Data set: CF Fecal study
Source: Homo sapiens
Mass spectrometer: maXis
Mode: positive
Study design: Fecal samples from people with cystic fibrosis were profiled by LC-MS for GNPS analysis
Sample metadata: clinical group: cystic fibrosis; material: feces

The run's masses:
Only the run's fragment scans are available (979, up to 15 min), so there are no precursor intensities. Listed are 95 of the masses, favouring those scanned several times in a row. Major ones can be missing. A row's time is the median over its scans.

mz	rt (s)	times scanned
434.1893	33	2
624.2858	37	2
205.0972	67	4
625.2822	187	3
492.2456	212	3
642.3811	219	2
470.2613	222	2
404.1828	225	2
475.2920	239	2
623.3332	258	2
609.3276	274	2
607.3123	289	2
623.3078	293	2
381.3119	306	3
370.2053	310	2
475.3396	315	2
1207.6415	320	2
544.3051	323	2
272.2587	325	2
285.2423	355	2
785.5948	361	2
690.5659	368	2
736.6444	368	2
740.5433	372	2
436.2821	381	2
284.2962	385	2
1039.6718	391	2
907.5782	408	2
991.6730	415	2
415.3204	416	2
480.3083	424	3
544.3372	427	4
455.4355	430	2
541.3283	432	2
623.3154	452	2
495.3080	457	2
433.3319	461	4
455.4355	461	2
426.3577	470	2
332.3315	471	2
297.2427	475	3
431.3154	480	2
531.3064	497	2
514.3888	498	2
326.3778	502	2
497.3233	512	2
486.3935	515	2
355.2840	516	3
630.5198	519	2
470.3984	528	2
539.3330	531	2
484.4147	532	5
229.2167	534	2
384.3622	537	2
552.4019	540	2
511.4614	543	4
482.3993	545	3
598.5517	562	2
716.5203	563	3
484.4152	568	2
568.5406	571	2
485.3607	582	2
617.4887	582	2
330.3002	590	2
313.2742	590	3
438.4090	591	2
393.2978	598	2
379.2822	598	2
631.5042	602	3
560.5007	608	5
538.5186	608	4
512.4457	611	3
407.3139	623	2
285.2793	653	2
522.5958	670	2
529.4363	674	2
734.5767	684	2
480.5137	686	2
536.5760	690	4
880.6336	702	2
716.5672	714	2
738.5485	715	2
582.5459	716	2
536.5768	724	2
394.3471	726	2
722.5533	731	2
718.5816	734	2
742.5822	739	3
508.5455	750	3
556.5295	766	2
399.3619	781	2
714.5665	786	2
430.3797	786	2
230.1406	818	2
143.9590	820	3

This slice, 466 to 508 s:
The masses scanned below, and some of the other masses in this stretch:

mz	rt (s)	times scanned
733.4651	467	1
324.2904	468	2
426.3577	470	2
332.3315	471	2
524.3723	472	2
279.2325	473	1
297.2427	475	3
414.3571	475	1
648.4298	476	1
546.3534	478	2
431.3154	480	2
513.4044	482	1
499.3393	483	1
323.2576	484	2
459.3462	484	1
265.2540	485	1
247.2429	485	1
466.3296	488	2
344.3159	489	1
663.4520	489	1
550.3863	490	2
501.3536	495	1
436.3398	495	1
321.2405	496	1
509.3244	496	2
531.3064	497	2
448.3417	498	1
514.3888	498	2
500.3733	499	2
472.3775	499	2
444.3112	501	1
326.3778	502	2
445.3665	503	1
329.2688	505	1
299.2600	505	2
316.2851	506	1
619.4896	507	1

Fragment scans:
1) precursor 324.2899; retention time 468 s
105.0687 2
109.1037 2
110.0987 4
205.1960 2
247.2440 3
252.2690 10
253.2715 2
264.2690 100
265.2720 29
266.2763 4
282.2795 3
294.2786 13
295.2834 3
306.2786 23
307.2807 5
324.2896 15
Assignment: Ion formula C20H38NO2+; adduct and structure open.
Peaks: 324.2896: C20H38NO2+ (precursor); 306.2786: C20H36NO+ (H2O lost); 294.2786: C19H36NO+ (CH2O lost); 264.2690: C18H34N+ (C2H4O2 lost); 252.2690: C17H34N+ (C3H4O2 lost)

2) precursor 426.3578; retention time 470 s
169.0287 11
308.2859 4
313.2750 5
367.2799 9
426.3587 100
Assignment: Best ion formula, uncertain: C25H48NO4+.

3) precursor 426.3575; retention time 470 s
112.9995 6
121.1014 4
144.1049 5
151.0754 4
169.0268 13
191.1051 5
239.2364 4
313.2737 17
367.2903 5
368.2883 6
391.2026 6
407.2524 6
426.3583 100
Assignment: Ion formula C25H48NO4+; adduct and structure open. This scan alone may not settle the call.

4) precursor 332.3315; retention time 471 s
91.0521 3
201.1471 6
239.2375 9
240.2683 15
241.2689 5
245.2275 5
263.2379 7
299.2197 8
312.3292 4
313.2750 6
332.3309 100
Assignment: Tentatively Benzyl-dimethyl-tetradecylammonium, CCCCCCCCCCCCCC[N+](C)(C)Cc1ccccc1 or a related isomer (C23H42N, [M]+).

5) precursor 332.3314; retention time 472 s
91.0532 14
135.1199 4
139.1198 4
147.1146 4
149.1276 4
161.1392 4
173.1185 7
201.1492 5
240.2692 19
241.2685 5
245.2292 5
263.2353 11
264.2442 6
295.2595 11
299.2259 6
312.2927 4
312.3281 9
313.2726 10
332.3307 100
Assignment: Likely Benzyl-dimethyl-tetradecylammonium, CCCCCCCCCCCCCC[N+](C)(C)Cc1ccccc1 or a close isomer (C23H42N, [M]+).

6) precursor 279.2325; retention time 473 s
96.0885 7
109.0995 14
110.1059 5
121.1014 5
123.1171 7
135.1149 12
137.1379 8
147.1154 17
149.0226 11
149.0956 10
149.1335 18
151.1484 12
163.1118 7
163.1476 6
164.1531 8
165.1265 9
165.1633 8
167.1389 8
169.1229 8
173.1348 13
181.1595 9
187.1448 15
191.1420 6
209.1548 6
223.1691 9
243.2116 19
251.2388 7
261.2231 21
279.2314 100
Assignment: Ion formula C18H31O2+; adduct and structure open.

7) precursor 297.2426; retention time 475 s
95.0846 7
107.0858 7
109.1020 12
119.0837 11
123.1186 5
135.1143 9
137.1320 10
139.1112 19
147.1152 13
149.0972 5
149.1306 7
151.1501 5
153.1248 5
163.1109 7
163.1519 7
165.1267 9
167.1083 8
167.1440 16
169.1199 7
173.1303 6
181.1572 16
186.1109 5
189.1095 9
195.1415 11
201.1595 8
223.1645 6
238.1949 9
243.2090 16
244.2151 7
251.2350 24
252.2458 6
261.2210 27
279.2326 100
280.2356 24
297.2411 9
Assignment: Ion formula C18H33O3+; adduct and structure open. This scan alone may not settle the call.
Peaks: 297.2411: C18H33O3+ (precursor); 279.2326: C18H31O2+ (H2O lost); 261.2210: C18H29O+ (2 H2O lost); 243.2090: C18H27+ (3 H2O lost); 167.1440: C11H19O+; 165.1267: C11H17O+; 163.1109: C11H15O+; 149.0972: C10H13O+; 139.1112: C9H15O+; 137.1320: C10H17+; 109.1020: C8H13+; 107.0858: C8H11+; 95.0846: C7H11+

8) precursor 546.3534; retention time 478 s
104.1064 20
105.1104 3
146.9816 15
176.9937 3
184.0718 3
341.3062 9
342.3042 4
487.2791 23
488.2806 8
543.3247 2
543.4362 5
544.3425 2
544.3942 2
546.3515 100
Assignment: Level 3: C26H54NO7P | [M+Na]+ | LPC 18:0 or isomer. The spectrum gives chain length, not branching or attachment site.
Peaks: 546.3515: C26H54NNaO7P+ (precursor); 487.2791: C23H45NaO7P+ (C3H9N lost); 341.3062: C21H41O3+; 146.9816: C2H5NaO4P+; 104.1064: C5H14NO+

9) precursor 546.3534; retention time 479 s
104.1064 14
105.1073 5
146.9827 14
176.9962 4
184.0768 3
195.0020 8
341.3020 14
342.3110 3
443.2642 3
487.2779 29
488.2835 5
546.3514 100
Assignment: Tentatively the lipid LPC 18:0 (C26H54NO7P, [M+Na]+).
Peaks: 546.3514: C26H54NNaO7P+ (precursor); 487.2779: C23H45NaO7P+ (C3H9N lost); 195.0020: C3H9NaO6P+; 184.0768: C12H10NO+; 146.9827: C2H5NaO4P+; 104.1064: C5H14NO+

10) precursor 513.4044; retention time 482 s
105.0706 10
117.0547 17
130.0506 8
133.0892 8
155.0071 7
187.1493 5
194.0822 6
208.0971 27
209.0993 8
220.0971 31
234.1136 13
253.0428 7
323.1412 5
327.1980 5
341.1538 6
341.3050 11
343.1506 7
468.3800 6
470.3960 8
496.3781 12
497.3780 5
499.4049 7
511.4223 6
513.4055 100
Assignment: Precursor loses NH3 to 496.3781, HNCO to 470.3960, CH3NO to 468.3800. Candidate ion formulas, none certain: C32H53N2O3+ 0.85. Assuming C32H53N2O3+: fragment formulas: 496.3781 C32H50NO3+, 470.3960 C31H52NO2+, 341.3050 C21H41O3+, 234.1136 C13H16NO3+, 220.0971 C12H14NO3+, 208.0971 C11H14NO3+, 194.0822 C10H12NO3+, 187.1493 C14H19+, 130.0506 C5H8NO3+, 117.0547 C5H9O3+, 105.0706 C8H9+. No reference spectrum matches.

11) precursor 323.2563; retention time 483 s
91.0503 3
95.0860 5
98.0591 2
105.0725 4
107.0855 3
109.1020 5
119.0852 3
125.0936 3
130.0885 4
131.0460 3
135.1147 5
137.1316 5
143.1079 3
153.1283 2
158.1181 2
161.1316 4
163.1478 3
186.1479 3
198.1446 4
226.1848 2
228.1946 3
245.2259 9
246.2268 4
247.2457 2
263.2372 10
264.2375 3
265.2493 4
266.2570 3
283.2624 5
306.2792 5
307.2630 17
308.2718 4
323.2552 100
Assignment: Fragments with one fitting formula: 163.1478 C12H19+, 119.0852 C9H11+, 109.1020 C8H13+, 107.0855 C8H11+, 95.0860 C7H11+. No confident formula. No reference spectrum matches.

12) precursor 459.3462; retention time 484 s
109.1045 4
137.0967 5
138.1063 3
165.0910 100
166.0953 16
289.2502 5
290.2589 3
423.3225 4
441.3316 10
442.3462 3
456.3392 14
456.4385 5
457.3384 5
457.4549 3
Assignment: Fragments with one fitting formula: 137.0967 C9H13O+. Candidate ion formulas, none certain: C24H47N2O6+ 0.17. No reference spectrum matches.

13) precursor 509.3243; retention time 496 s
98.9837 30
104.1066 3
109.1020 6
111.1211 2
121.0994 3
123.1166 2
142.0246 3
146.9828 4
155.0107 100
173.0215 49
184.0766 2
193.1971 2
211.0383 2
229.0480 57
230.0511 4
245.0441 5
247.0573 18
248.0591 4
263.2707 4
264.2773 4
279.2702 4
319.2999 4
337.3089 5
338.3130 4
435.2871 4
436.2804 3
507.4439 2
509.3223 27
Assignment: Tentatively the lipid LPG O-19:2 (C25H49O8P, [M+H]+).
Peaks: 509.3223: C25H50O8P+ (precursor); 435.2871: C22H44O6P+ (C3H6O2 lost); 337.3089: C22H41O2+; 319.2999: C22H39O+; 247.0573: C6H16O8P+; 173.0215: C3H10O6P+; 155.0107: C3H8O5P+; 109.1020: C8H13+; 98.9837: H4O4P+

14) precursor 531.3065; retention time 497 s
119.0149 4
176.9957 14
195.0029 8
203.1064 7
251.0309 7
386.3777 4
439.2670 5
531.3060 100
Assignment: Appears at about the same time as scan 13, and together they fit one molecule, C25H49O8P, as [M+H]+ there and [M+Na]+ here. The ion is then C25H49NaO8P+.
Peaks: 531.3060: C25H49NaO8P+ (precursor); 203.1064: C13H15O2+; 195.0029: C3H9NaO6P+

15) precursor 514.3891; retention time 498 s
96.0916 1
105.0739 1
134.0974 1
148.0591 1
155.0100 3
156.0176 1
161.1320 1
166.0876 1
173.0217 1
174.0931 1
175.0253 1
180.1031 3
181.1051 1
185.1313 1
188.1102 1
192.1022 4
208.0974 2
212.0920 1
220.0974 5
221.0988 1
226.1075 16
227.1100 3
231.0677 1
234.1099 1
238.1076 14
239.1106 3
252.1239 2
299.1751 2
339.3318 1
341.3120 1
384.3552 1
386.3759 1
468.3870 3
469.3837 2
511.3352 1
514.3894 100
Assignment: Fragments with one fitting formula: 161.1320 C12H17+, 134.0974 C9H12N+. No confident formula. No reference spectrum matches.

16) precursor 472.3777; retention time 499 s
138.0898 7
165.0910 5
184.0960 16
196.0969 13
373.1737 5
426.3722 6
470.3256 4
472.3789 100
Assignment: Best ion formula, uncertain: C30H50NO3+.
Peaks: 472.3789: C30H50NO3+ (precursor); 426.3722: C29H48NO+ (CH2O2 lost); 196.0969: C10H14NO3+; 184.0960: C9H14NO3+; 165.0910: C10H13O2+

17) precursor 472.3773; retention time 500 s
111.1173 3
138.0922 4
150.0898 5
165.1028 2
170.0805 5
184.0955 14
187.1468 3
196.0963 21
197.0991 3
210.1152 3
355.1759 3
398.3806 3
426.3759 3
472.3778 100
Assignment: Candidate ion formulas, none certain: C30H50NO3+ 0.54. Top candidate: [M+H]+ of C30H49NO3. Assuming C30H50NO3+: peaks explained: 426.3759 C29H48NO+, 398.3806 C28H48N+, 196.0963 C10H14NO3+, 187.1468 C14H19+, 184.0955 C9H14NO3+, 170.0805 C8H12NO3+, 138.0922 C8H12NO+, 111.1173 C8H15+. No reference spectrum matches.

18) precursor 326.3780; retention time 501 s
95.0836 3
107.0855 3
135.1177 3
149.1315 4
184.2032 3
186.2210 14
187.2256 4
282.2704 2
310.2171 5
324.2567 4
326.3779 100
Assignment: Tentatively Didecyl-dimethylammonium, CCCCCCCCCC[N+](C)(C)CCCCCCCCCC or a related isomer (C22H48N, [M]+).

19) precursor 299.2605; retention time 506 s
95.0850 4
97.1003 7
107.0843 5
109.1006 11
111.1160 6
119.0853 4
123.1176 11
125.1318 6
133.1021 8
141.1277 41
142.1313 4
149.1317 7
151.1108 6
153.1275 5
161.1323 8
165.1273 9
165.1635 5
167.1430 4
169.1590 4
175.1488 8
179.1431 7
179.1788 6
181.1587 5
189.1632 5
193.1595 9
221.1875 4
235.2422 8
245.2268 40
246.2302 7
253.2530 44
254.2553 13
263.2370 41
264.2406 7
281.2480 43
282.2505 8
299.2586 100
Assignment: Likely formula C18H34O3 ([M+H]+, ion C18H35O3+).
Possible structures for C18H34O3 [M+H]+ (probability): 10-Oxooctadecanoic acid, CCCCCCCCC(=O)CCCCCCCCC(=O)O 0.23; FA 18:1+1O, CCCCCCCCC1OC1CCCCCCCC(=O)O 0.05; other 0.72
Peaks: 299.2586: C18H35O3+ (precursor); 281.2480: C18H33O2+ (H2O lost); 263.2370: C18H31O+ (2 H2O lost); 253.2530: C17H33O+ (CH2O2 lost); 245.2268: C18H29+ (3 H2O lost); 235.2422: C17H31+ (CH2O2 + H2O lost); 181.1587: C12H21O+; 179.1788: C13H23+; 169.1590: C11H21O+; 167.1430: C11H19O+; 165.1635: C12H21+; 161.1323: C12H17+; 153.1275: C10H17O+; 151.1108: C10H15O+; 149.1317: C11H17+; 141.1277: C9H17O+; 133.1021: C10H13+; 125.1318: C9H17+; 123.1176: C9H15+; 119.0853: C9H11+; 111.1160: C8H15+; 109.1006: C8H13+; 97.1003: C7H13+; 95.0850: C7H11+

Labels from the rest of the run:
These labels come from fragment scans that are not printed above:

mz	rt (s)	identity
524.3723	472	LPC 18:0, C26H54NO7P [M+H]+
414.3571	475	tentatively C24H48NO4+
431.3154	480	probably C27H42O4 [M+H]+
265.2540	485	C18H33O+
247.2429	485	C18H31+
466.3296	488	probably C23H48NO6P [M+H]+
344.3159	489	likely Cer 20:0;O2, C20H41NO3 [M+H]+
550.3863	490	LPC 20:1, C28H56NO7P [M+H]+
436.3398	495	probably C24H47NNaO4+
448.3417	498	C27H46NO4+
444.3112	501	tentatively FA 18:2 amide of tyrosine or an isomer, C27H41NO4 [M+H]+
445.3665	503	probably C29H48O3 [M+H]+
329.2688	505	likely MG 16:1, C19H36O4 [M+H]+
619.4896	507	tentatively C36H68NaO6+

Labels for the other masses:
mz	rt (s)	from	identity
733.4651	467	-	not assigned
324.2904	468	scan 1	C20H38NO2+
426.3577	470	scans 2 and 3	tentatively C25H48NO4+
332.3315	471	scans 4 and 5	likely Benzyl-dimethyl-tetradecylammonium or an isomer, C23H42N [M]+, usually a lab contaminant
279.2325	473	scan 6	probably C18H31O2+
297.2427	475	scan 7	probably C18H33O3+
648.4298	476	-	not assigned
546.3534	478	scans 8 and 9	tentatively LPC 18:0 or an isomer, C26H54NO7P [M+Na]+
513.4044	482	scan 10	not assigned
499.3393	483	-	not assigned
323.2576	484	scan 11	not assigned
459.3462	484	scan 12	not assigned
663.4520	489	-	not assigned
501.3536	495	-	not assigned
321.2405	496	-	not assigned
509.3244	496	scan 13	tentatively LPG O-19:2, C25H49O8P [M+H]+
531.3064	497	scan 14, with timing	probably [M+Na]+ of the molecule that gives 509.3244 (tentatively LPG O-19:2)
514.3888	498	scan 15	not assigned
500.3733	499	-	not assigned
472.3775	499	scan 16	tentatively C30H50NO3+
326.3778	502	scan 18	tentatively Didecyl-dimethylammonium or an isomer, C22H48N [M]+, usually a lab contaminant
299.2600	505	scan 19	probably C18H34O3 [M+H]+
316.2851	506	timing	probably [M+NH4]+ of the molecule that gives 299.2600 (C18H34O3)

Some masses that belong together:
- At 496 s, 2 masses probably come from one molecule, tentatively LPG O-19:2 (C25H49O8P): 509.3244 [M+H]+ and 531.3064 [M+Na]+.
- At 505 s, 2 masses probably come from one molecule, C18H34O3: 299.2600 [M+H]+ and 316.2851 [M+NH4]+.